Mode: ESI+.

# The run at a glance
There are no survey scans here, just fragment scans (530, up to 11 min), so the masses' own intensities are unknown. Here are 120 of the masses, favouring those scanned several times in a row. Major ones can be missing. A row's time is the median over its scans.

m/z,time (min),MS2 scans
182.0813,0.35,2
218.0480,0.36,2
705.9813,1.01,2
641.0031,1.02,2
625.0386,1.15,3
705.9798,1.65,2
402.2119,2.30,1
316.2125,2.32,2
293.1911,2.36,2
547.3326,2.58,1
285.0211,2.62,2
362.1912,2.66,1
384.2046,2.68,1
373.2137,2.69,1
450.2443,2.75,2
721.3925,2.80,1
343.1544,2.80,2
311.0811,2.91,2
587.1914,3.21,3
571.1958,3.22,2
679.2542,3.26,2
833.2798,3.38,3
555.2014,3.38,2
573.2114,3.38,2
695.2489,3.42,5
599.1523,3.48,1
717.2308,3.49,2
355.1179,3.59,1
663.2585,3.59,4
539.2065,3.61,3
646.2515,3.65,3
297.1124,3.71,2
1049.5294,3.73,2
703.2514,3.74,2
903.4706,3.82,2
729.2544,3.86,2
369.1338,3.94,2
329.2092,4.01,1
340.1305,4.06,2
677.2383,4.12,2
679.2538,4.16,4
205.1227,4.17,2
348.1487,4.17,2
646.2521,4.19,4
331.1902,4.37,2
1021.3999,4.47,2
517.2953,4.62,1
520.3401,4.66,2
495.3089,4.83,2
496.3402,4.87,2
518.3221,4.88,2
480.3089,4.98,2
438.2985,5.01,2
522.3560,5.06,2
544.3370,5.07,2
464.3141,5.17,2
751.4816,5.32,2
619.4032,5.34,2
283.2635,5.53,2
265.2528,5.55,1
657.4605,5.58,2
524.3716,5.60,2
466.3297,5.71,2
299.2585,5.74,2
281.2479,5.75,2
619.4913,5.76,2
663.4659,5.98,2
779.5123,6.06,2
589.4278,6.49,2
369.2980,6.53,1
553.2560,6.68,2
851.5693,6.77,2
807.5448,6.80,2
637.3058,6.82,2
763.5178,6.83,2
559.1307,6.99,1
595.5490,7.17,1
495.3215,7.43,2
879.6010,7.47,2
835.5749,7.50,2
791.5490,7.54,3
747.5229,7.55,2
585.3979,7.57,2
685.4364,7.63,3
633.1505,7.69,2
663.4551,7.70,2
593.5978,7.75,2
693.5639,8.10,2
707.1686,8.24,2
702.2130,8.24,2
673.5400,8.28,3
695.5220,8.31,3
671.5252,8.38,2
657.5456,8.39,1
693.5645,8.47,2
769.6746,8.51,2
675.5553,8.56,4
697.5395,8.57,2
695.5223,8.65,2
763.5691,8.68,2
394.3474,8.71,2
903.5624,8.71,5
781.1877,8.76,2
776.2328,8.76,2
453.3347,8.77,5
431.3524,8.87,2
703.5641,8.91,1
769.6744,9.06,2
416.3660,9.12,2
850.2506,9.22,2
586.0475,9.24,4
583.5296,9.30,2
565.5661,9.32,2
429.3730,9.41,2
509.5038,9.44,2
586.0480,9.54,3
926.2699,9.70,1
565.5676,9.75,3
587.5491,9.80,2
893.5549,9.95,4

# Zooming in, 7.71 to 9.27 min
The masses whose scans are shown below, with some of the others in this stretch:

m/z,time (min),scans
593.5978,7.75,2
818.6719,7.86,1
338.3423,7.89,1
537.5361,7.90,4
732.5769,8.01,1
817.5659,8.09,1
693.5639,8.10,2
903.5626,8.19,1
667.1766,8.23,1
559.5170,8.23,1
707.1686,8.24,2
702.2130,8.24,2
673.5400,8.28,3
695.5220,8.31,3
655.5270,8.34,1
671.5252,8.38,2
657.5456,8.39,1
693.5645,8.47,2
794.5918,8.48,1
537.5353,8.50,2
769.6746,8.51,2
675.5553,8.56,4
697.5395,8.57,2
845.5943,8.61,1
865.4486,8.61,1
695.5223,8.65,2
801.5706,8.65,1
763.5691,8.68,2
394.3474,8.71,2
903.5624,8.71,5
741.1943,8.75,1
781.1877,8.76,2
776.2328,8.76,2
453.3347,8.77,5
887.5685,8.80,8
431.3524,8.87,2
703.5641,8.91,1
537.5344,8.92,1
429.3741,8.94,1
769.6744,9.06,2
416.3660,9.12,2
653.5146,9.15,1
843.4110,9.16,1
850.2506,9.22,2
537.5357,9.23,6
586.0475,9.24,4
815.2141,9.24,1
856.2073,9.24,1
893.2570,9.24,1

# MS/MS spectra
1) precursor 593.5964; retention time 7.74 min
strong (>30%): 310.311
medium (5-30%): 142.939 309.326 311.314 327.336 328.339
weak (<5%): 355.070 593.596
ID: Tentative composition C38H77N2O2+. This scan alone may not settle the call. Estimated probability 0.70.
Candidates for C38H76N2O2 [M+H]+, with the chance of each:
- CCCCCCCCCCCCCCCCCC(=O)NCCNC(=O)CCCCCCCCCCCCCCCCC, p=45%
- N-(2-aminoethyl)-N-octadecanoyloctadecanamide, CCCCCCCCCCCCCCCCCC(=O)N(CCN)C(=O)CCCCCCCCCCCCCCCCC, p=3%
- not listed, p=52%
Assigned peaks:
- 593.596 = C38H77N2O2+ precursor
- 310.311 = C20H40NO+

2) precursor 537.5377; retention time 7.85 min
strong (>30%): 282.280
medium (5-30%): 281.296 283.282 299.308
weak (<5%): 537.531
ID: Tentatively N-[2-(hexadecanoylamino)ethyl]hexadecanamide, CCCCCCCCCCCCCCCC(=O)NCCNC(=O)CCCCCCCCCCCCCCC or a related isomer (C34H68N2O2, [M+H]+). This scan alone may not settle the call. Estimated probability 0.61.
Assigned peaks:
- 537.531 = C34H69N2O2+ precursor
- 282.280 = C18H36NO+
- 281.296 = C18H37N2+

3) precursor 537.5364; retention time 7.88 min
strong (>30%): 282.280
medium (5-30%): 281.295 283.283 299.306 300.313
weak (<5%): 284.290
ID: Tentatively N-[2-(hexadecanoylamino)ethyl]hexadecanamide, CCCCCCCCCCCCCCCC(=O)NCCNC(=O)CCCCCCCCCCCCCCC or a related isomer (C34H68N2O2, [M+H]+). Estimated probability 0.68. Likely class: Fatty Acyls.
Assigned peaks:
- 299.306 = C18H39N2O+
- 282.280 = C18H36NO+
- 281.295 = C18H37N2+

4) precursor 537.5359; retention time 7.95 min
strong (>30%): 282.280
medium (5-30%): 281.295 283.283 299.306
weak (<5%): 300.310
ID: Tentatively N-[2-(hexadecanoylamino)ethyl]hexadecanamide, CCCCCCCCCCCCCCCC(=O)NCCNC(=O)CCCCCCCCCCCCCCC or a related isomer (C34H68N2O2, [M+H]+). Estimated probability 0.68. Likely class: Fatty Acyls.
Assigned peaks:
- 299.306 = C18H39N2O+
- 282.280 = C18H36NO+
- 281.295 = C18H37N2+

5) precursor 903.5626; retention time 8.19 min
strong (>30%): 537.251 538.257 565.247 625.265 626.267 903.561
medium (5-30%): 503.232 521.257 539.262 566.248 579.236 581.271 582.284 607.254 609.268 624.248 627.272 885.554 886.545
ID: Tentative composition C55H75N4O7+. This spectrum alone may not be enough to confirm it. Estimated probability 0.65.
Candidates for C55H74N4O7 [M+H]+, with the chance of each:
- C=Cc1c(C)c2cc3nc(c4c5nc(cc6[nH]c(cc1[nH]2)c(C)c6CC)C(C)=C5C(=O)OC4(O)C(=O)OC)C(CCC(=O)OCC=C(C)CCCC(C)CCCC(C)CCCC(C)C)C3C, p=10%
- not listed, p=90%
Assigned peaks:
- 903.561 = C55H75N4O7+ precursor
- 885.554 = C55H73N4O6+
- 625.265 = C35H37N4O7+
- 538.257 = C29H36N3O7+
- 537.251 = C32H33N4O4+

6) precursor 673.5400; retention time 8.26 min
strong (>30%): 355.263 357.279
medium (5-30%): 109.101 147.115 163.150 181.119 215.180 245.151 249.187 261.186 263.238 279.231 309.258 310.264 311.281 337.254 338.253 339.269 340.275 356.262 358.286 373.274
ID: Likely CCCCCCCCC=CCCCCCCCC(=O)OC1CCC2(C)C(C1)CC(O)C1C2CC(O)C2(C)C(C(C)CCC(=O)O)CCC12 or a close isomer (C42H72O6, [M+H]+). Estimated probability 0.78. Likely class: Steroids and steroid derivatives.
Candidates for C42H72O6 [M+H]+, with the chance of each:
- CCCCCCCCC=CCCCCCCCC(=O)OC1CCC2(C)C(C1)CC(O)C1C2CC(O)C2(C)C(C(C)CCC(=O)O)CCC12, p=8%
- CCCCCCC(O)CC=CCCCCCCCC(=O)OC1CCC2(C)C(CCC3C2CC(O)C2(C)C(C(C)CCC(=O)O)CCC32)C1 (in silico), p=3%
- not listed, p=89%
Assigned peaks:
- 373.274 = C24H37O3+
- 357.279 = C24H37O2+
- 355.263 = C24H35O2+
- 339.269 = C24H35O+
- 337.254 = C24H33O+
- 309.258 = C23H33+
- 263.238 = C18H31O+
- 215.180 = C16H23+
- 109.101 = C8H13+

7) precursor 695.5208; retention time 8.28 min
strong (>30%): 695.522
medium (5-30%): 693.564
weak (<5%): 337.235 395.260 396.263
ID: Appears at about the same time as scan 6, and together they fit one molecule, C42H72O6, as [M+H]+ there and [M+Na]+ here. The ion is then C42H72NaO6+.

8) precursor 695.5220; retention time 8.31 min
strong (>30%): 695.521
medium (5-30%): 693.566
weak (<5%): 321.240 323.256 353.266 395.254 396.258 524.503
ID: Appears at about the same time as scan 6, and together they fit one molecule, C42H72O6, as [M+H]+ there and [M+Na]+ here. So this ion is probably C42H72NaO6+.

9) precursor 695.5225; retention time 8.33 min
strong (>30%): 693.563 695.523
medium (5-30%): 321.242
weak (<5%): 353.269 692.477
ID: Comes out with scan 6, and together they fit one molecule, C42H72O6, as [M+H]+ there and [M+Na]+ here. So this ion is probably C42H72NaO6+.

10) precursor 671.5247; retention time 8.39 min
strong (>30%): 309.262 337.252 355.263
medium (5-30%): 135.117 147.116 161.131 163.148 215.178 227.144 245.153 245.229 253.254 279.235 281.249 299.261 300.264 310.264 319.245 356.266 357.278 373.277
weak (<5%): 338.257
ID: Tentative composition C42H71O6+. This scan alone may not settle the call. Estimated probability 0.78.
Assigned peaks:
- 357.278 = C24H37O2+
- 355.263 = C24H35O2+
- 337.252 = C24H33O+
- 281.249 = C18H33O2+
- 253.254 = C17H33O+
- 245.153 = C16H21O2+
- 227.144 = C16H19O+
- 163.148 = C12H19+
- 135.117 = C10H15+

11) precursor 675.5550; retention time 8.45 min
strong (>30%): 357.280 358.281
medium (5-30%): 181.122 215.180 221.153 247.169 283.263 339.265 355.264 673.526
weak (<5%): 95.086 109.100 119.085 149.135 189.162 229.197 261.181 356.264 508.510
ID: Likely formula C42H74O6 ([M+H]+, ion C42H75O6+). Estimated probability 0.83. Likely class: Steroids and steroid derivatives. This scan alone may not settle the call.
Candidates for C42H74O6 [M+H]+, with the chance of each:
- CCCCCCC(O)CCCCCCCCCCC(=O)OC1CCC2(C)C(CCC3C2CC(O)C2(C)C(C(C)CCC(=O)O)CCC32)C1 (in silico), p=7%
- CCCCCCC(O)CCCCCCCCCCC(=O)OC1CCC2(C)C(C1)CC(O)C1C2CCC2(C)C(C(C)CCC(=O)O)CCC12 (in silico), p=5%
- not listed, p=88%
Assigned peaks:
- 357.280 = C24H37O2+
- 355.264 = C24H35O2+
- 283.263 = C18H35O2+
- 247.169 = C16H23O2+
- 221.153 = C14H21O2+
- 215.180 = C16H23+
- 181.122 = C11H17O2+
- 95.086 = C7H11+

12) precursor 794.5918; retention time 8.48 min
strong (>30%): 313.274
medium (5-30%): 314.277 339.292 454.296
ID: Tentative composition C42H85NO10P+.
Assigned peaks:
- 339.292 = C24H37N+•
- 313.274 = C19H37O3+

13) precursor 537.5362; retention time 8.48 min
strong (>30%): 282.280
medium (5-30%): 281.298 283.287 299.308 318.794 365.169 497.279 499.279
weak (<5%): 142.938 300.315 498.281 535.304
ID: Tentatively N-[2-(hexadecanoylamino)ethyl]hexadecanamide, CCCCCCCCCCCCCCCC(=O)NCCNC(=O)CCCCCCCCCCCCCCC or a related isomer (C34H68N2O2, [M+H]+). Estimated probability 0.68. Likely class: Fatty Acyls. This scan alone may not settle the call.
Assigned peaks:
- 282.280 = C18H36NO+

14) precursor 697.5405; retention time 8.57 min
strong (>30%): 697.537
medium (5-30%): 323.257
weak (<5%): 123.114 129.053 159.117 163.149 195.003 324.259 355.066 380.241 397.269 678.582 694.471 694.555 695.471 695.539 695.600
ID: Appears at about the same time as scan 11, and the two masses fit one molecule, C42H74O6, as [M+H]+ there and [M+Na]+ here. That would make the ion C42H74NaO6+.
Assigned peaks:
- 697.537 = C42H74NaO6+ precursor
- 323.257 = C18H36NaO3+
- 163.149 = C12H19+
- 159.117 = C12H15+
- 129.053 = C4H10NaO3+

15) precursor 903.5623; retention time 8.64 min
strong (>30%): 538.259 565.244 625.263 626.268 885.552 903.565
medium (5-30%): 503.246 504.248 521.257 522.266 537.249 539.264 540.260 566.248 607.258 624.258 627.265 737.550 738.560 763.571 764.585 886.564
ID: Tentative composition C55H75N4O7+. This spectrum alone may not be enough to confirm it. Estimated probability 0.63.
Candidates for C55H74N4O7 [M+H]+, with the chance of each:
- C=Cc1c(C)c2cc3nc(c4c5nc(cc6[nH]c(cc1[nH]2)c(C)c6CC)C(C)=C5C(=O)OC4(O)C(=O)OC)C(CCC(=O)OCC=C(C)CCCC(C)CCCC(C)CCCC(C)C)C3C, p=10%
- not listed, p=90%
Assigned peaks:
- 903.565 = C55H75N4O7+ precursor
- 886.564 = C55H74N4O6+•
- 885.552 = C55H73N4O6+
- 763.571 = C53H71N4+
- 565.244 = C33H33N4O5+
- 538.259 = C34H36NO5+
- 537.249 = C32H33N4O4+
- 522.266 = C34H36NO4+

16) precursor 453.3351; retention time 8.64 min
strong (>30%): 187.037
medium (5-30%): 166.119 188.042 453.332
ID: Tentative composition C28H46NaO3+. Estimated probability 0.58.
Candidates for C28H46O3 [M+Na]+, with the chance of each:
- Cc1c(O)cc2c(c1C=O)OC(C)(CCCC(C)CCCC(C)CCCC(C)C)CC2, p=11%
- Cc1cc(O)c(C=O)c2c1OC(C)(CCCC(C)CCCC(C)CCCC(C)C)CC2, p=10%
- CC(=O)c1c(O)ccc2c1OC(C)(CCCC(C)CCCC(C)CCCC(C)C)CC2, p=6%
- CC(=O)c1cc2c(cc1O)OC(C)(CCCC(C)CCCC(C)CCCC(C)C)CC2, p=4%
- not listed, p=69%
Assigned peaks:
- 453.332 = C28H46NaO3+ precursor
- 187.037 = C9H8NaO3+

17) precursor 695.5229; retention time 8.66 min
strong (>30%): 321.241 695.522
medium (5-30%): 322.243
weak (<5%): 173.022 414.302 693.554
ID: Likely CCCCCCCCC=CCCCCCCCC(=O)OC1CCC2(C)C(C1)CC(O)C1C2CC(O)C2(C)C(C(C)CCC(=O)O)CCC12 or a close isomer (C42H72O6, [M+Na]+). Estimated probability 0.74. Likely class: Steroids and steroid derivatives. This ion alone may not settle the call.
Assigned peaks:
- 695.522 = C42H72NaO6+ precursor
- 321.241 = C18H34NaO3+
- 173.022 = C8H6NaO3+

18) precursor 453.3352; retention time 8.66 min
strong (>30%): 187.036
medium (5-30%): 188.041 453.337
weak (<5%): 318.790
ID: Tentative composition C28H46NaO3+. Estimated probability 0.58.
Candidates for C28H46O3 [M+Na]+, with the chance of each:
- Cc1c(O)cc2c(c1C=O)OC(C)(CCCC(C)CCCC(C)CCCC(C)C)CC2, p=11%
- Cc1cc(O)c(C=O)c2c1OC(C)(CCCC(C)CCCC(C)CCCC(C)C)CC2, p=10%
- CC(=O)c1c(O)ccc2c1OC(C)(CCCC(C)CCCC(C)CCCC(C)C)CC2, p=6%
- CC(=O)c1cc2c(cc1O)OC(C)(CCCC(C)CCCC(C)CCCC(C)C)CC2, p=4%
- not listed, p=69%
Assigned peaks:
- 453.337 = C28H46NaO3+ precursor
- 187.036 = C9H8NaO3+

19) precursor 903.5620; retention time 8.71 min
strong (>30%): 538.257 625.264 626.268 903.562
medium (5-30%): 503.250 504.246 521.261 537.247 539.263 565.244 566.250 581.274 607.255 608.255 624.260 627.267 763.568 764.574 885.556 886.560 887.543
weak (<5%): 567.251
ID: Tentative composition C55H75N4O7+. This spectrum alone may not be enough to confirm it. Estimated probability 0.61.
Candidates for C55H74N4O7 [M+H]+, with the chance of each:
- C=Cc1c(C)c2cc3nc(c4c5nc(cc6[nH]c(cc1[nH]2)c(C)c6CC)C(C)=C5C(=O)OC4(O)C(=O)OC)C(CCC(=O)OCC=C(C)CCCC(C)CCCC(C)CCCC(C)C)C3C, p=10%
- not listed, p=90%
Assigned peaks:
- 903.562 = C55H75N4O7+ precursor
- 886.560 = C55H74N4O6+•
- 885.556 = C55H73N4O6+
- 624.260 = C35H36N4O7+•
- 607.255 = C35H35N4O6+
- 539.263 = C29H37N3O7+•
- 538.257 = C29H36N3O7+
- 537.247 = C29H35N3O7+•
- 503.250 = C25H35N4O7+

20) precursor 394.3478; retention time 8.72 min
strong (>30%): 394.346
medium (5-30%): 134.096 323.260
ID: [M+H]+ of C28H43N; best candidate, uncertain: DODPA, CC(C)(C)CC(C)(C)c1ccc(Nc2ccc(C(C)(C)CC(C)(C)C)cc2)cc1. Estimated probability 0.53. Likely class: Benzene and substituted derivatives.
Candidates for C28H43N [M+H]+, with the chance of each:
- DODPA, CC(C)(C)CC(C)(C)c1ccc(Nc2ccc(C(C)(C)CC(C)(C)C)cc2)cc1, p=53%
- CCCCCC(C)(C)c1ccc(Nc2ccc(C(C)(C)CCCCC)cc2)cc1, p=8%
- CCC(C)(C)C(C)(C)c1ccc(Nc2ccc(C(C)(C)C(C)(C)CC)cc2)cc1, p=6%
- not listed, p=33%
Assigned peaks:
- 394.346 = C28H44N+ precursor
- 323.260 = C23H33N+•
- 134.096 = C9H12N+

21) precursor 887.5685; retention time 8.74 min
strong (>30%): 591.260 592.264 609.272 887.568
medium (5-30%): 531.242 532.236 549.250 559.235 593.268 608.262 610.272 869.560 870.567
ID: Tentative composition C55H75N4O6+. This spectrum alone may not be enough to confirm it. Estimated probability 0.75.
Candidates for C55H74N4O6 [M+H]+, with the chance of each:
- Bacteriochlorophyll B, CC=C1c2cc3[nH]c4c(c3C)C(=O)C(C(=O)OC)c4c3nc(cc4[nH]c(cc(n2)C1C)c(C(C)=O)c4C)C(C)C3CCC(=O)OCC=C(C)CCCC(C)CCCC(C)CCCC(C)C, p=13%
- C=Cc1c2[nH]c(c1C)C=C1NC(=C3c4[nH]c(c(C)c4C(=O)C3C(=O)OC)C=c3[nH]c(c(C=O)c3CC)=C2)C(CCC(=O)OCC=C(C)CCCC(C)CCCC(C)CCCC(C)C)C1C, p=4%
- C=CC1=C(C)C2=NC1=CC1=NC(=CC3=C(C)C4=C(O)C(C(=O)OC)C(=C5NC(=C2)C(C)C5CCC(=O)OCC=C(C)CCCC(C)CCCC(C)CCCC(C)C)C4=N3)C(CC)=C1OC, p=3%
- not listed, p=80%
Assigned peaks:
- 887.568 = C55H75N4O6+ precursor
- 869.560 = C55H73N4O5+
- 609.272 = C35H37N4O6+
- 608.262 = C35H36N4O6+•
- 591.260 = C35H35N4O5+
- 559.235 = C34H31N4O4+
- 549.250 = C33H33N4O4+
- 531.242 = C35H33NO4+•

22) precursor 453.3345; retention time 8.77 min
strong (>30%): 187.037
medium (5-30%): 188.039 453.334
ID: Tentative composition C28H46NaO3+. Estimated probability 0.58.
Candidates for C28H46O3 [M+Na]+, with the chance of each:
- Cc1c(O)cc2c(c1C=O)OC(C)(CCCC(C)CCCC(C)CCCC(C)C)CC2, p=11%
- Cc1cc(O)c(C=O)c2c1OC(C)(CCCC(C)CCCC(C)CCCC(C)C)CC2, p=10%
- CC(=O)c1c(O)ccc2c1OC(C)(CCCC(C)CCCC(C)CCCC(C)C)CC2, p=6%
- CC(=O)c1cc2c(cc1O)OC(C)(CCCC(C)CCCC(C)CCCC(C)C)CC2, p=4%
- not listed, p=69%
Assigned peaks:
- 453.334 = C28H46NaO3+ precursor
- 187.037 = C9H8NaO3+

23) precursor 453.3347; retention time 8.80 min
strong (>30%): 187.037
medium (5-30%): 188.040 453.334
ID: Tentative composition C28H46NaO3+. Estimated probability 0.58.
Candidates for C28H46O3 [M+Na]+, with the chance of each:
- Cc1c(O)cc2c(c1C=O)OC(C)(CCCC(C)CCCC(C)CCCC(C)C)CC2, p=11%
- Cc1cc(O)c(C=O)c2c1OC(C)(CCCC(C)CCCC(C)CCCC(C)C)CC2, p=10%
- CC(=O)c1c(O)ccc2c1OC(C)(CCCC(C)CCCC(C)CCCC(C)C)CC2, p=6%
- CC(=O)c1cc2c(cc1O)OC(C)(CCCC(C)CCCC(C)CCCC(C)C)CC2, p=4%
- not listed, p=69%
Assigned peaks:
- 453.334 = C28H46NaO3+ precursor
- 187.037 = C9H8NaO3+

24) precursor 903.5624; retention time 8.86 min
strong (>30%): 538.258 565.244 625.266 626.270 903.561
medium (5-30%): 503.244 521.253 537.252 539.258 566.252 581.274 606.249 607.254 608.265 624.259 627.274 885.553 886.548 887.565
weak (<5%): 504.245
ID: Tentative composition C55H75N4O7+. This spectrum alone may not be enough to confirm it. Estimated probability 0.62.
Candidates for C55H74N4O7 [M+H]+, with the chance of each:
- C=Cc1c(C)c2cc3nc(c4c5nc(cc6[nH]c(cc1[nH]2)c(C)c6CC)C(C)=C5C(=O)OC4(O)C(=O)OC)C(CCC(=O)OCC=C(C)CCCC(C)CCCC(C)CCCC(C)C)C3C, p=10%
- not listed, p=90%
Assigned peaks:
- 903.561 = C55H75N4O7+ precursor
- 885.553 = C55H73N4O6+
- 625.266 = C35H37N4O7+
- 608.265 = C37H38NO7+
- 606.249 = C37H36NO7+
- 566.252 = C33H34N4O5+•
- 565.244 = C33H33N4O5+
- 539.258 = C38H35O3+
- 538.258 = C32H34N4O4+•
- 521.253 = C31H37O7+

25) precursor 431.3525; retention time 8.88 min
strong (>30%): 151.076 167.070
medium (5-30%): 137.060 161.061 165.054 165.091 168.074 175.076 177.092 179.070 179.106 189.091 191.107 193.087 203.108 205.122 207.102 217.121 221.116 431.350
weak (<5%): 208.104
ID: Likely formula C28H46O3 ([M+H]+, ion C28H47O3+). Estimated probability 0.72.
Candidates for C28H46O3 [M+H]+, with the chance of each:
- CC1=C(C)C2=C(CCC(C)(CCCC(C)CCCC(C)CCCC(C)C)O2)C(=O)C1=O, p=11%
- CC(=CCC1=C(O)C(C)=C(C)C(=O)C1=O)CCCC(C)CCCC(C)CCCC(C)C, p=6%
- Cc1c(O)cc2c(c1C)OC(C)(CCCC(C)CCCC(C)CCCC(C)C)CC2=O, p=5%
- Cc1c(O)cc2c(c1C=O)OC(C)(CCCC(C)CCCC(C)CCCC(C)C)CC2, p=3%
- not listed, p=75%
Assigned peaks:
- 431.350 = C28H47O3+ precursor
- 207.102 = C12H15O3+
- 205.122 = C13H17O2+
- 203.108 = C13H15O2+
- 193.087 = C11H13O3+
- 191.107 = C12H15O2+
- 189.091 = C12H13O2+
- 179.070 = C10H11O3+
- 177.092 = C11H13O2+
- 175.076 = C11H11O2+
- 167.070 = C9H11O3+
- 165.091 = C10H13O2+
- 165.054 = C9H9O3+
- 151.076 = C9H11O2+
- 137.060 = C8H9O2+

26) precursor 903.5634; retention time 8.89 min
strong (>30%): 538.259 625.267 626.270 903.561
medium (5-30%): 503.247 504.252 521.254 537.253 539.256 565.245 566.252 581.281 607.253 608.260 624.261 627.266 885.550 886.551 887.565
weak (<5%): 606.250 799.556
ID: Tentative composition C55H75N4O7+. This spectrum alone may not be enough to confirm it. Estimated probability 0.69.
Candidates for C55H74N4O7 [M+H]+, with the chance of each:
- C=Cc1c(C)c2cc3nc(c4c5nc(cc6[nH]c(cc1[nH]2)c(C)c6CC)C(C)=C5C(=O)OC4(O)C(=O)OC)C(CCC(=O)OCC=C(C)CCCC(C)CCCC(C)CCCC(C)C)C3C, p=11%
- not listed, p=89%
Assigned peaks:
- 903.561 = C55H75N4O7+ precursor
- 625.267 = C35H37N4O7+
- 606.250 = C37H36NO7+
- 566.252 = C33H34N4O5+•
- 565.245 = C33H33N4O5+
- 539.256 = C33H35N2O5+
- 538.259 = C34H36NO5+
- 537.253 = C34H35NO5+•
- 521.254 = C31H37O7+
- 503.247 = C34H33NO3+•

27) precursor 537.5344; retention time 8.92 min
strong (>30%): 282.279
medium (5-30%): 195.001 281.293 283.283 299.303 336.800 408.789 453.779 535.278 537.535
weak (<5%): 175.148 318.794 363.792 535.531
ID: Tentatively N-[2-(hexadecanoylamino)ethyl]hexadecanamide, CCCCCCCCCCCCCCCC(=O)NCCNC(=O)CCCCCCCCCCCCCCC or a related isomer (C34H68N2O2, [M+H]+). Estimated probability 0.62. Likely class: Fatty Acyls.
Assigned peaks:
- 282.279 = C18H36NO+
- 175.148 = C13H19+

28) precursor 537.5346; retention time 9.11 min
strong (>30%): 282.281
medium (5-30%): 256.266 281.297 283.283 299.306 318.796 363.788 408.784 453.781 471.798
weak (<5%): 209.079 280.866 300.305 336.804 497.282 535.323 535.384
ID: Composition C34H69N2O2+; not identified further.

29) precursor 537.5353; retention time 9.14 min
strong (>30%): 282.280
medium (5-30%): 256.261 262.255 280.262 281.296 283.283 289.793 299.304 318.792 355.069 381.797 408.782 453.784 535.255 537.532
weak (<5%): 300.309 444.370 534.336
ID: Tentatively N-[2-(hexadecanoylamino)ethyl]hexadecanamide, CCCCCCCCCCCCCCCC(=O)NCCNC(=O)CCCCCCCCCCCCCCC or a related isomer (C34H68N2O2, [M+H]+). Estimated probability 0.62. Likely class: Fatty Acyls.
Assigned peaks:
- 537.532 = C34H69N2O2+ precursor
- 282.280 = C18H36NO+
- 281.296 = C18H37N2+

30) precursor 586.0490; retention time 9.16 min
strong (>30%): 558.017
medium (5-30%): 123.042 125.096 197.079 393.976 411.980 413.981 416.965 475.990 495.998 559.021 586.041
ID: Neutral losses: C2H4 to 558.017. Fragments with one fitting formula: 125.096 C8H13O+.

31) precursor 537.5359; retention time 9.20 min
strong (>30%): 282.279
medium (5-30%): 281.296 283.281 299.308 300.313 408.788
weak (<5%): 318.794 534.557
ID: Tentatively N-[2-(hexadecanoylamino)ethyl]hexadecanamide, CCCCCCCCCCCCCCCC(=O)NCCNC(=O)CCCCCCCCCCCCCCC or a related isomer (C34H68N2O2, [M+H]+). Estimated probability 0.63. Likely class: Fatty Acyls.
Assigned peaks:
- 282.279 = C18H36NO+
- 281.296 = C18H37N2+

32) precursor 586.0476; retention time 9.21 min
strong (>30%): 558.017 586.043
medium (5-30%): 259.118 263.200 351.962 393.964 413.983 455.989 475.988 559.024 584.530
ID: Formula candidates: C17H22N3O16P2+, score 0.11. Neutral losses: C2H4 to 558.017.

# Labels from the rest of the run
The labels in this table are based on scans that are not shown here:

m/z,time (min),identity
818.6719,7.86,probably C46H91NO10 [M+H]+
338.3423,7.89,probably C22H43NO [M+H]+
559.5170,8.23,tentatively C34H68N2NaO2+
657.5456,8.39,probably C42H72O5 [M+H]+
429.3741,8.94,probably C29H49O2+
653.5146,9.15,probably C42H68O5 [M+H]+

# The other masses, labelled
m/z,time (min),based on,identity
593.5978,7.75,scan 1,tentatively C38H77N2O2+
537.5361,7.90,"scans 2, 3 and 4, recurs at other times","tentatively N-[2-(hexadecanoylamino)ethyl]hexadecanamide or an isomer, C34H68N2O2 [M+H]+, usually a lab contaminant (perhaps background, or a peak's tail)"
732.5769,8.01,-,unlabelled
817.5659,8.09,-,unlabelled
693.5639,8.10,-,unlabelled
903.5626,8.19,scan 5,tentatively C55H75N4O7+
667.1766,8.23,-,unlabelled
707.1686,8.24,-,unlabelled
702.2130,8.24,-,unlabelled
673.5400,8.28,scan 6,"likely CCCCCCCCC=CCCCCCCCC(=O)OC1CCC2(C)C(C1)CC(O)C1C2CC(O)C2(C)C(C(C)CCC(=O)O)CCC12 or an isomer, C42H72O6 [M+H]+"
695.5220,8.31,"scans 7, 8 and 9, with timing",probably [M+Na]+ of the molecule that gives 673.5400 (C42H72O6)
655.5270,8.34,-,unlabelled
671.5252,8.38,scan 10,tentatively C42H71O6+
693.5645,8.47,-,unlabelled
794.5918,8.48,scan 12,tentatively C42H85NO10P+
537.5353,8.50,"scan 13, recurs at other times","tentatively N-[2-(hexadecanoylamino)ethyl]hexadecanamide or an isomer, C34H68N2O2 [M+H]+, usually a lab contaminant (perhaps background, or a peak's tail)"
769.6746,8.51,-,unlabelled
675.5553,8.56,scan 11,probably C42H74O6 [M+H]+
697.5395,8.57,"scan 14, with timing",probably [M+Na]+ of the molecule that gives 675.5553 (C42H74O6)
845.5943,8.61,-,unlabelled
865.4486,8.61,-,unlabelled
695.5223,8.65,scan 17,"likely CCCCCCCCC=CCCCCCCCC(=O)OC1CCC2(C)C(C1)CC(O)C1C2CC(O)C2(C)C(C(C)CCC(=O)O)CCC12 or an isomer, C42H72O6 [M+Na]+"
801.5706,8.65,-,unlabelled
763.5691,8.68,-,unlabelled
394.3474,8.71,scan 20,"tentatively DODPA, C28H43N [M+H]+, usually a lab contaminant"
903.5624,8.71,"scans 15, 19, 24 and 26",tentatively C55H75N4O7+
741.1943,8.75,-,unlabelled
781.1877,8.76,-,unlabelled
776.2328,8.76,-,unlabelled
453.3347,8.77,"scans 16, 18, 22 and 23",tentatively C28H46NaO3+
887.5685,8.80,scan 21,tentatively C55H75N4O6+
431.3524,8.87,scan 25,probably C28H46O3 [M+H]+
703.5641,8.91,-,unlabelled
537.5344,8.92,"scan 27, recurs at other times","tentatively N-[2-(hexadecanoylamino)ethyl]hexadecanamide or an isomer, C34H68N2O2 [M+H]+, usually a lab contaminant (perhaps background, or a peak's tail)"
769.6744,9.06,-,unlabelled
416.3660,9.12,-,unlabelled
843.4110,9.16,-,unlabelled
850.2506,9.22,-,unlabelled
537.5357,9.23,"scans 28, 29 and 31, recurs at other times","tentatively N-[2-(hexadecanoylamino)ethyl]hexadecanamide or an isomer, C34H68N2O2 [M+H]+, usually a lab contaminant (perhaps background, or a peak's tail)"
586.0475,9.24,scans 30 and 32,unlabelled
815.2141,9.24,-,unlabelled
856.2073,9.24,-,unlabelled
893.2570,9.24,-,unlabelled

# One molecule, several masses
- At 8.28 min, 2 masses probably come from one molecule, likely CCCCCCCCC=CCCCCCCCC(=O)OC1CCC2(C)C(C1)CC(O)C1C2CC(O)C2(C)C(C(C)CCC(=O)O)CCC12 or an isomer (C42H72O6): 673.5400 [M+H]+ and 695.5220 [M+Na]+.
- At 8.56 min, 2 masses probably come from one molecule, C42H74O6: 675.5553 [M+H]+ and 697.5395 [M+Na]+.